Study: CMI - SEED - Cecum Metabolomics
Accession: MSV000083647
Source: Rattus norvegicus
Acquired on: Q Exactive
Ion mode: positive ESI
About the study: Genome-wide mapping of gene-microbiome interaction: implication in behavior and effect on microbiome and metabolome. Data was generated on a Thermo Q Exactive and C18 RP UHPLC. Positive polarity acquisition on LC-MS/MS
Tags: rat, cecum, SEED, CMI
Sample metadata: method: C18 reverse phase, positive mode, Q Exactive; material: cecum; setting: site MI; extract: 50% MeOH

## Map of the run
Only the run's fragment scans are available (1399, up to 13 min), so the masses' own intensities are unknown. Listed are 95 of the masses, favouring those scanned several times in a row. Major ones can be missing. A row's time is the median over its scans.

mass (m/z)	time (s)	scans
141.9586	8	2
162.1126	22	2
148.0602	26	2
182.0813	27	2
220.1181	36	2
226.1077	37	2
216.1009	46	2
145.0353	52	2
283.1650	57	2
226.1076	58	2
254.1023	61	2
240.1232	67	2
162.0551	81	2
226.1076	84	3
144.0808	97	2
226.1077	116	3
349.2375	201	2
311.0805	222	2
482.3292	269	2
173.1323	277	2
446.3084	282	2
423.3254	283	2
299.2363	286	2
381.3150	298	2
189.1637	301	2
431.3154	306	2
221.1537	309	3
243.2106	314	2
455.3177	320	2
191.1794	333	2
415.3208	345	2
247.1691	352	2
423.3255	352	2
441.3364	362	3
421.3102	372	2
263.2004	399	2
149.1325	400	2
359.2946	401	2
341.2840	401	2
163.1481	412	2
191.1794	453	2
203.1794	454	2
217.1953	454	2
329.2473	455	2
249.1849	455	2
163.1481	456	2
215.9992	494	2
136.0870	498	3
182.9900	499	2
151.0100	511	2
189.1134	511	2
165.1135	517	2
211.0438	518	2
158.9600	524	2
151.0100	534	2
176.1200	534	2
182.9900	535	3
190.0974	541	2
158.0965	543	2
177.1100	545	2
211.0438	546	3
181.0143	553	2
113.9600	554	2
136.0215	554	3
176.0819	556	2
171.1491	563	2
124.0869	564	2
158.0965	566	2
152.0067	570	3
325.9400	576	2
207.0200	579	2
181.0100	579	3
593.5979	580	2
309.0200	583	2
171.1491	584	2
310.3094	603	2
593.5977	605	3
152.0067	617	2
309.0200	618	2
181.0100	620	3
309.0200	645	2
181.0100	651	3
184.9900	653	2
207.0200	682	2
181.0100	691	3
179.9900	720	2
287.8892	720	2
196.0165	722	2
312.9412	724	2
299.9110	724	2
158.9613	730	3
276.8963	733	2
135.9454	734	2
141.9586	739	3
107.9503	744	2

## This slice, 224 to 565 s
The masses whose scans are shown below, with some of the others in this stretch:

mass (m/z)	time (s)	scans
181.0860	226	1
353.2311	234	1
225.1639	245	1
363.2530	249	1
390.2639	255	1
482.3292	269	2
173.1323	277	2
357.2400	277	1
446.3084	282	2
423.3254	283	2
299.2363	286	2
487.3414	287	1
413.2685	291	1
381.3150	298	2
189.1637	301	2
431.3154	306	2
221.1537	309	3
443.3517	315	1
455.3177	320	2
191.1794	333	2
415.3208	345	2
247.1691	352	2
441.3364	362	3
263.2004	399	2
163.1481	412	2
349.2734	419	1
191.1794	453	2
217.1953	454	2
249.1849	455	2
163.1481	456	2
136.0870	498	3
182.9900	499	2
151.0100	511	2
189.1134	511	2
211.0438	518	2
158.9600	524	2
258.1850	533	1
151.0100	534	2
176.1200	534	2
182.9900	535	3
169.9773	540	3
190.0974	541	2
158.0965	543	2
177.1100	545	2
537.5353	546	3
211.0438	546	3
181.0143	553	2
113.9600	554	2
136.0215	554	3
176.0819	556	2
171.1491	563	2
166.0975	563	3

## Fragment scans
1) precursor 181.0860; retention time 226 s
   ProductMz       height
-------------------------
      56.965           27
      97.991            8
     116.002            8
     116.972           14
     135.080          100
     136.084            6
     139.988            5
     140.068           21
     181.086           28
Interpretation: C10H13O3+; most likely C10H12O3 as [M+H]+. No structure assigned. Estimated probability 0.95.
Peak assignments:
- 135.080 = C9H11O+ loss of CH2O2
- 181.086 = precursor

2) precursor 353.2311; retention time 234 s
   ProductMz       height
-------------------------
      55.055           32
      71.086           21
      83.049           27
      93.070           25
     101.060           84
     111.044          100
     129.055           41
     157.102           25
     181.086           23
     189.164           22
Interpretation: Ion formula C20H33O5+; adduct and structure open. Estimated probability 1.00.
Peak assignments:
- 55.055 = C4H7+
- 71.086 = C5H11+
- 83.049 = C5H7O+
- 93.070 = C7H9+
- 101.060 = C5H9O2+
- 111.044 = C6H7O2+
- 129.055 = C6H9O3+
- 157.102 = C12H13+
- 181.086 = C10H13O3+ loss of C10H20O2
- 189.164 = C14H21+ loss of C6H12O5

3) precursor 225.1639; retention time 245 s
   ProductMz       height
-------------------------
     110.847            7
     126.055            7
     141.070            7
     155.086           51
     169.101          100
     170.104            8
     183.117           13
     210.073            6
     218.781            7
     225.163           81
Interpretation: Ion formula C17H21+; adduct and structure open. Estimated probability 1.00.
Peak assignments:
- 141.070 = C11H9+ loss of C6H12
- 155.086 = C12H11+ loss of C5H10
- 169.101 = C13H13+ loss of C4H8
- 183.117 = C14H15+ loss of C3H6
- 225.163 = precursor

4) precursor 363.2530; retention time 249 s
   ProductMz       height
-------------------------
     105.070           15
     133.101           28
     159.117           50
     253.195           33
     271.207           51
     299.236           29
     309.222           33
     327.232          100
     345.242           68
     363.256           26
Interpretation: C22H35O4+; most likely C22H34O4 as [M+H]+. No structure assigned. Estimated probability 0.88.
Peak assignments:
- 105.070 = C8H9+
- 133.101 = C10H13+
- 159.117 = C12H15+
- 253.195 = C19H25+
- 271.207 = C19H27O+ loss of C3H8O3
- 309.222 = C22H29O+ loss of 3 H2O
- 327.232 = C22H31O2+ loss of 2 H2O
- 345.242 = C22H33O3+ loss of H2O
- 363.256 = precursor
Structure candidates for C22H34O4 [M+H]+, most likely first:
- 0.10 CC1C(=O)OC2CC3C4CCC5CC(O)C(O)CC5(C)C4CCC3(C)C21
- 0.04 CC1C(=O)OC2CC3C4CC(O)C5CC(O)CCC5(C)C4CCC3(C)C21
- 0.04 CC(C(=O)O)C1CCC2C3CCC4CC(O)CCC4(C)C3C(=O)CC12C
- 0.82 none of these

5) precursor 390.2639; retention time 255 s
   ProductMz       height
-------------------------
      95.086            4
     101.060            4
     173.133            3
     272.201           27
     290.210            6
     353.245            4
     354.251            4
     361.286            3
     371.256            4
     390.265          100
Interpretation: Ion formula C23H36NO4+; adduct and structure open. Estimated probability 0.95.
Peak assignments:
- 95.086 = C7H11+
- 101.060 = C5H9O2+
- 173.133 = C13H17+
- 272.201 = C18H26NO+ loss of C5H10O3
- 290.210 = C18H28NO2+ loss of C5H8O2
- 390.265 = precursor

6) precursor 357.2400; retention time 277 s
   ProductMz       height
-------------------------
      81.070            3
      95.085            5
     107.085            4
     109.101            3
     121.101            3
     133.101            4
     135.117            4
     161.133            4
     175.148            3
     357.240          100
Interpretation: Ion formula C21H34NaO3+; adduct and structure open. This ion alone may not settle the call. Estimated probability 0.90.
Peak assignments:
- 81.070 = C6H9+
- 95.085 = C7H11+
- 107.085 = C8H11+
- 109.101 = C8H13+
- 121.101 = C9H13+
- 133.101 = C10H13+
- 135.117 = C10H15+
- 161.133 = C12H17+ loss of C9H17NaO3
- 175.148 = C13H19+ loss of C8H15NaO3
- 357.240 = precursor

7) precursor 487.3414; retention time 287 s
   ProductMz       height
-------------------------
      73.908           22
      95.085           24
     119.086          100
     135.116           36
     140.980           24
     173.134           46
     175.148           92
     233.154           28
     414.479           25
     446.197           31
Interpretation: Ion formula C30H47O5+; adduct and structure open. Estimated probability 0.93.
Peak assignments:
- 95.085 = C7H11+
- 119.086 = C9H11+
- 135.116 = C10H15+
- 173.134 = C13H17+
- 175.148 = C13H19+
- 233.154 = C15H21O2+
Structure candidates for C30H46O5 [M+H]+, most likely first:
- 0.07 Elaeocarpucin C, CC(=CC1CC(C)(O)C2C(CC3(C)C4CC=C5C(CCC(O)C5(C)C)C4(C)C(=O)CC23C)O1)CO
- 0.04 CC1C(=O)CC2(C(=O)O)CCC3(C)C(=CCC4C5(C)C(O)CC(O)C(C)(C)C5CCC43C)C2C1C
- 0.89 none of these

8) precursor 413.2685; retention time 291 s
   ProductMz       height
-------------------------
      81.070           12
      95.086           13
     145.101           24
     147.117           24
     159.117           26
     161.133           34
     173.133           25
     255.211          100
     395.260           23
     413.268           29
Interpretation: Ion formula C26H37O4+; adduct and structure open. Estimated probability 0.97. Likely class: Steroids and steroid derivatives.
Peak assignments:
- 81.070 = C6H9+
- 95.086 = C7H11+
- 145.101 = C11H13+
- 147.117 = C11H15+
- 159.117 = C12H15+
- 161.133 = C12H17+
- 173.133 = C13H17+
- 255.211 = C19H27+ loss of C7H10O4
- 395.260 = C26H35O3+ loss of H2O
- 413.268 = precursor

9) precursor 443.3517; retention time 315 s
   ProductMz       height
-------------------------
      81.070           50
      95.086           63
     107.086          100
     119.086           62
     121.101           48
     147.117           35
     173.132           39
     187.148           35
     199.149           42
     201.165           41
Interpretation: Ion formula C29H47O3+; adduct and structure open. Estimated probability 0.99.
Peak assignments:
- 81.070 = C6H9+
- 95.086 = C7H11+
- 107.086 = C8H11+
- 119.086 = C9H11+
- 121.101 = C9H13+
- 147.117 = C11H15+
- 173.132 = C13H17+
- 187.148 = C14H19+
- 199.149 = C15H19+
- 201.165 = C15H21+

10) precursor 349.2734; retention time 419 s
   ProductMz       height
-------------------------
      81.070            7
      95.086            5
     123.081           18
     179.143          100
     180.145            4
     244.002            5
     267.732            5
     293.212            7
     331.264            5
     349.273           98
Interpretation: Ion formula C22H37O3+; adduct and structure open. Estimated probability 1.00.
Peak assignments:
- 81.070 = C6H9+
- 95.086 = C7H11+
- 123.081 = C8H11O+
- 179.143 = C12H19O+ loss of C10H18O2
- 293.212 = C18H29O3+ loss of C4H8
- 331.264 = C22H35O2+ loss of H2O
- 349.273 = precursor

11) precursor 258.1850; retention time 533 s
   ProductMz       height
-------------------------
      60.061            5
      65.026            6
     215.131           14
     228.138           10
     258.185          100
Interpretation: Ion formula C17H24NO+; adduct and structure open. Estimated probability 0.94.
Peak assignments:
- 65.026 = C4H3N+•
- 215.131 = C14H17NO+•
- 228.138 = C15H18NO+ loss of C2H6
- 258.185 = precursor
Structure candidates for C17H23NO [M+H]+, most likely first:
- 0.11 2-methyl-3,7-di(propan-2-yl)-6H-cyclohepta[c]pyridin-1-one, CC(C)C1=CC=c2c(cc(C(C)C)n(C)c2=O)=CC1
- 0.04 2-methyl-4,7-di(propan-2-yl)-6H-cyclohepta[c]pyridin-1-one, CC(C)C1=CC=c2c(c(C(C)C)cn(C)c2=O)=CC1
- 0.85 none of these

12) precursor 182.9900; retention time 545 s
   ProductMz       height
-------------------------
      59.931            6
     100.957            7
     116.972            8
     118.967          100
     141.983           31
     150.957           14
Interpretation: Likely inorganic or metal-containing ion. Estimated probability 0.80.

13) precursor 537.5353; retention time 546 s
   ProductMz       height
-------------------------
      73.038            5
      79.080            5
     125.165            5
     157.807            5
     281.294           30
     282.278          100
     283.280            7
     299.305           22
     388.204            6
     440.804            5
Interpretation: Tentatively N-[2-(hexadecanoylamino)ethyl]hexadecanamide, CCCCCCCCCCCCCCCC(=O)NCCNC(=O)CCCCCCCCCCCCCCC or a related isomer (C34H68N2O2, [M+H]+). Estimated probability 0.67. Likely class: Fatty Acyls.
Peak assignments:
- 281.294 = C18H37N2+
- 282.278 = C18H36NO+
- 299.305 = C18H39N2O+

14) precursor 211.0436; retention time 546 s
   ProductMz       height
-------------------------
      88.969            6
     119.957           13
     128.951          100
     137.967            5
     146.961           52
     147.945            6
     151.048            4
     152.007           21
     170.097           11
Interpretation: Likely inorganic or metal-containing ion. Estimated probability 0.80.

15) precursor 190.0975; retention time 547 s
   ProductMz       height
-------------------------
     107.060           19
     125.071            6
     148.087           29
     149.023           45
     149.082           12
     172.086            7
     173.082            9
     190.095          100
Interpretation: Precursor loses H2O to 172.086, C2H2O to 148.087. Small ions: 172.086 C10H10N3+, 149.082 C7H9N4+, 148.087 C8H10N3+, 107.060 C6H7N2+.

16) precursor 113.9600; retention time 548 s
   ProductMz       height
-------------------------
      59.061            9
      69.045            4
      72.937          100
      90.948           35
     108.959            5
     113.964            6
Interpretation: Likely inorganic or metal-containing ion. Estimated probability 0.80.

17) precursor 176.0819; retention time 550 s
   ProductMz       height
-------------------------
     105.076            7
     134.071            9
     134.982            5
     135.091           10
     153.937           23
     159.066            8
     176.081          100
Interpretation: Ion formula C9H10N3O+; adduct and structure open. A better scan would help confirm this.

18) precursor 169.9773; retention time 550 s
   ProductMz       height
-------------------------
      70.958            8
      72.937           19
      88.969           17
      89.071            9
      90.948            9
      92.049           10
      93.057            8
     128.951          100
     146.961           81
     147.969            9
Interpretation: Likely inorganic or metal-containing ion. Estimated probability 0.80.

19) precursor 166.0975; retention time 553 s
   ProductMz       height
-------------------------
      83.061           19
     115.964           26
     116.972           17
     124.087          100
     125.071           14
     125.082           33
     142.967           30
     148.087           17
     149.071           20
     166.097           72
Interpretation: C8H12N3O+; most likely C8H11N3O as [M+H]+. No structure assigned. Estimated probability 0.81.
Peak assignments:
- 83.061 = C4H7N2+ loss of C4H5NO
- 124.087 = C6H10N3+ loss of C2H2O
- 125.071 = C6H9N2O+ loss of C2H3N
- 148.087 = C8H10N3+ loss of H2O
- 149.071 = C8H9N2O+ loss of NH3
- 166.097 = precursor

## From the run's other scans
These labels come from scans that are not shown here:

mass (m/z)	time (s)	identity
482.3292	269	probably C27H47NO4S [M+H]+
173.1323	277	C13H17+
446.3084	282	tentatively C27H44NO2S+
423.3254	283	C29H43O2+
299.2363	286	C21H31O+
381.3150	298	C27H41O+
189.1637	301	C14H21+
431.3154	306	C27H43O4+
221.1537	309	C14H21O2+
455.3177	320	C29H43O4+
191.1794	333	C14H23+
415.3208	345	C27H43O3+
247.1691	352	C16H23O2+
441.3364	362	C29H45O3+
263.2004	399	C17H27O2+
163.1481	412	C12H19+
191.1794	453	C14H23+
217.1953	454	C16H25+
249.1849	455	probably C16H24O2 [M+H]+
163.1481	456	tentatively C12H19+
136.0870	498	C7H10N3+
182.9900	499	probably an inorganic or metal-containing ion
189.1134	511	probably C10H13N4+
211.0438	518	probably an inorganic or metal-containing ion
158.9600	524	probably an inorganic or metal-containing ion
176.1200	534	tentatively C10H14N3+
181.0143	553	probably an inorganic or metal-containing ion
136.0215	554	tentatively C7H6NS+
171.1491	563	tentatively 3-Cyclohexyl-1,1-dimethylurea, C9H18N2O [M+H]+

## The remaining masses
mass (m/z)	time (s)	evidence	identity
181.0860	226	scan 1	probably C10H12O3 [M+H]+
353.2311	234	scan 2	C20H33O5+
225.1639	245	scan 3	C17H21+
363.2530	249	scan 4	probably C22H34O4 [M+H]+
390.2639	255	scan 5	C23H36NO4+
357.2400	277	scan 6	probably C21H34NaO3+
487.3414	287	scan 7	C30H47O5+
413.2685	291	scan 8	C26H37O4+
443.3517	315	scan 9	C29H47O3+
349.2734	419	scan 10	C22H37O3+
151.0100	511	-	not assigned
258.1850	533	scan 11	C17H24NO+
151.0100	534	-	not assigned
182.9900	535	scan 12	probably an inorganic or metal-containing ion
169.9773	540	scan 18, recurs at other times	probably an inorganic or metal-containing ion (perhaps background, or a peak's tail)
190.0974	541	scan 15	not assigned
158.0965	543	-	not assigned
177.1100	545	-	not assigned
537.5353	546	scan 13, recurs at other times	tentatively N-[2-(hexadecanoylamino)ethyl]hexadecanamide or an isomer, C34H68N2O2 [M+H]+, usually a lab contaminant (perhaps background, or a peak's tail)
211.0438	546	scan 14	probably an inorganic or metal-containing ion
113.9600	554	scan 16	probably an inorganic or metal-containing ion
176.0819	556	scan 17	probably C9H10N3O+
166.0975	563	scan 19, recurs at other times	probably C8H11N3O [M+H]+ (perhaps background, or a peak's tail)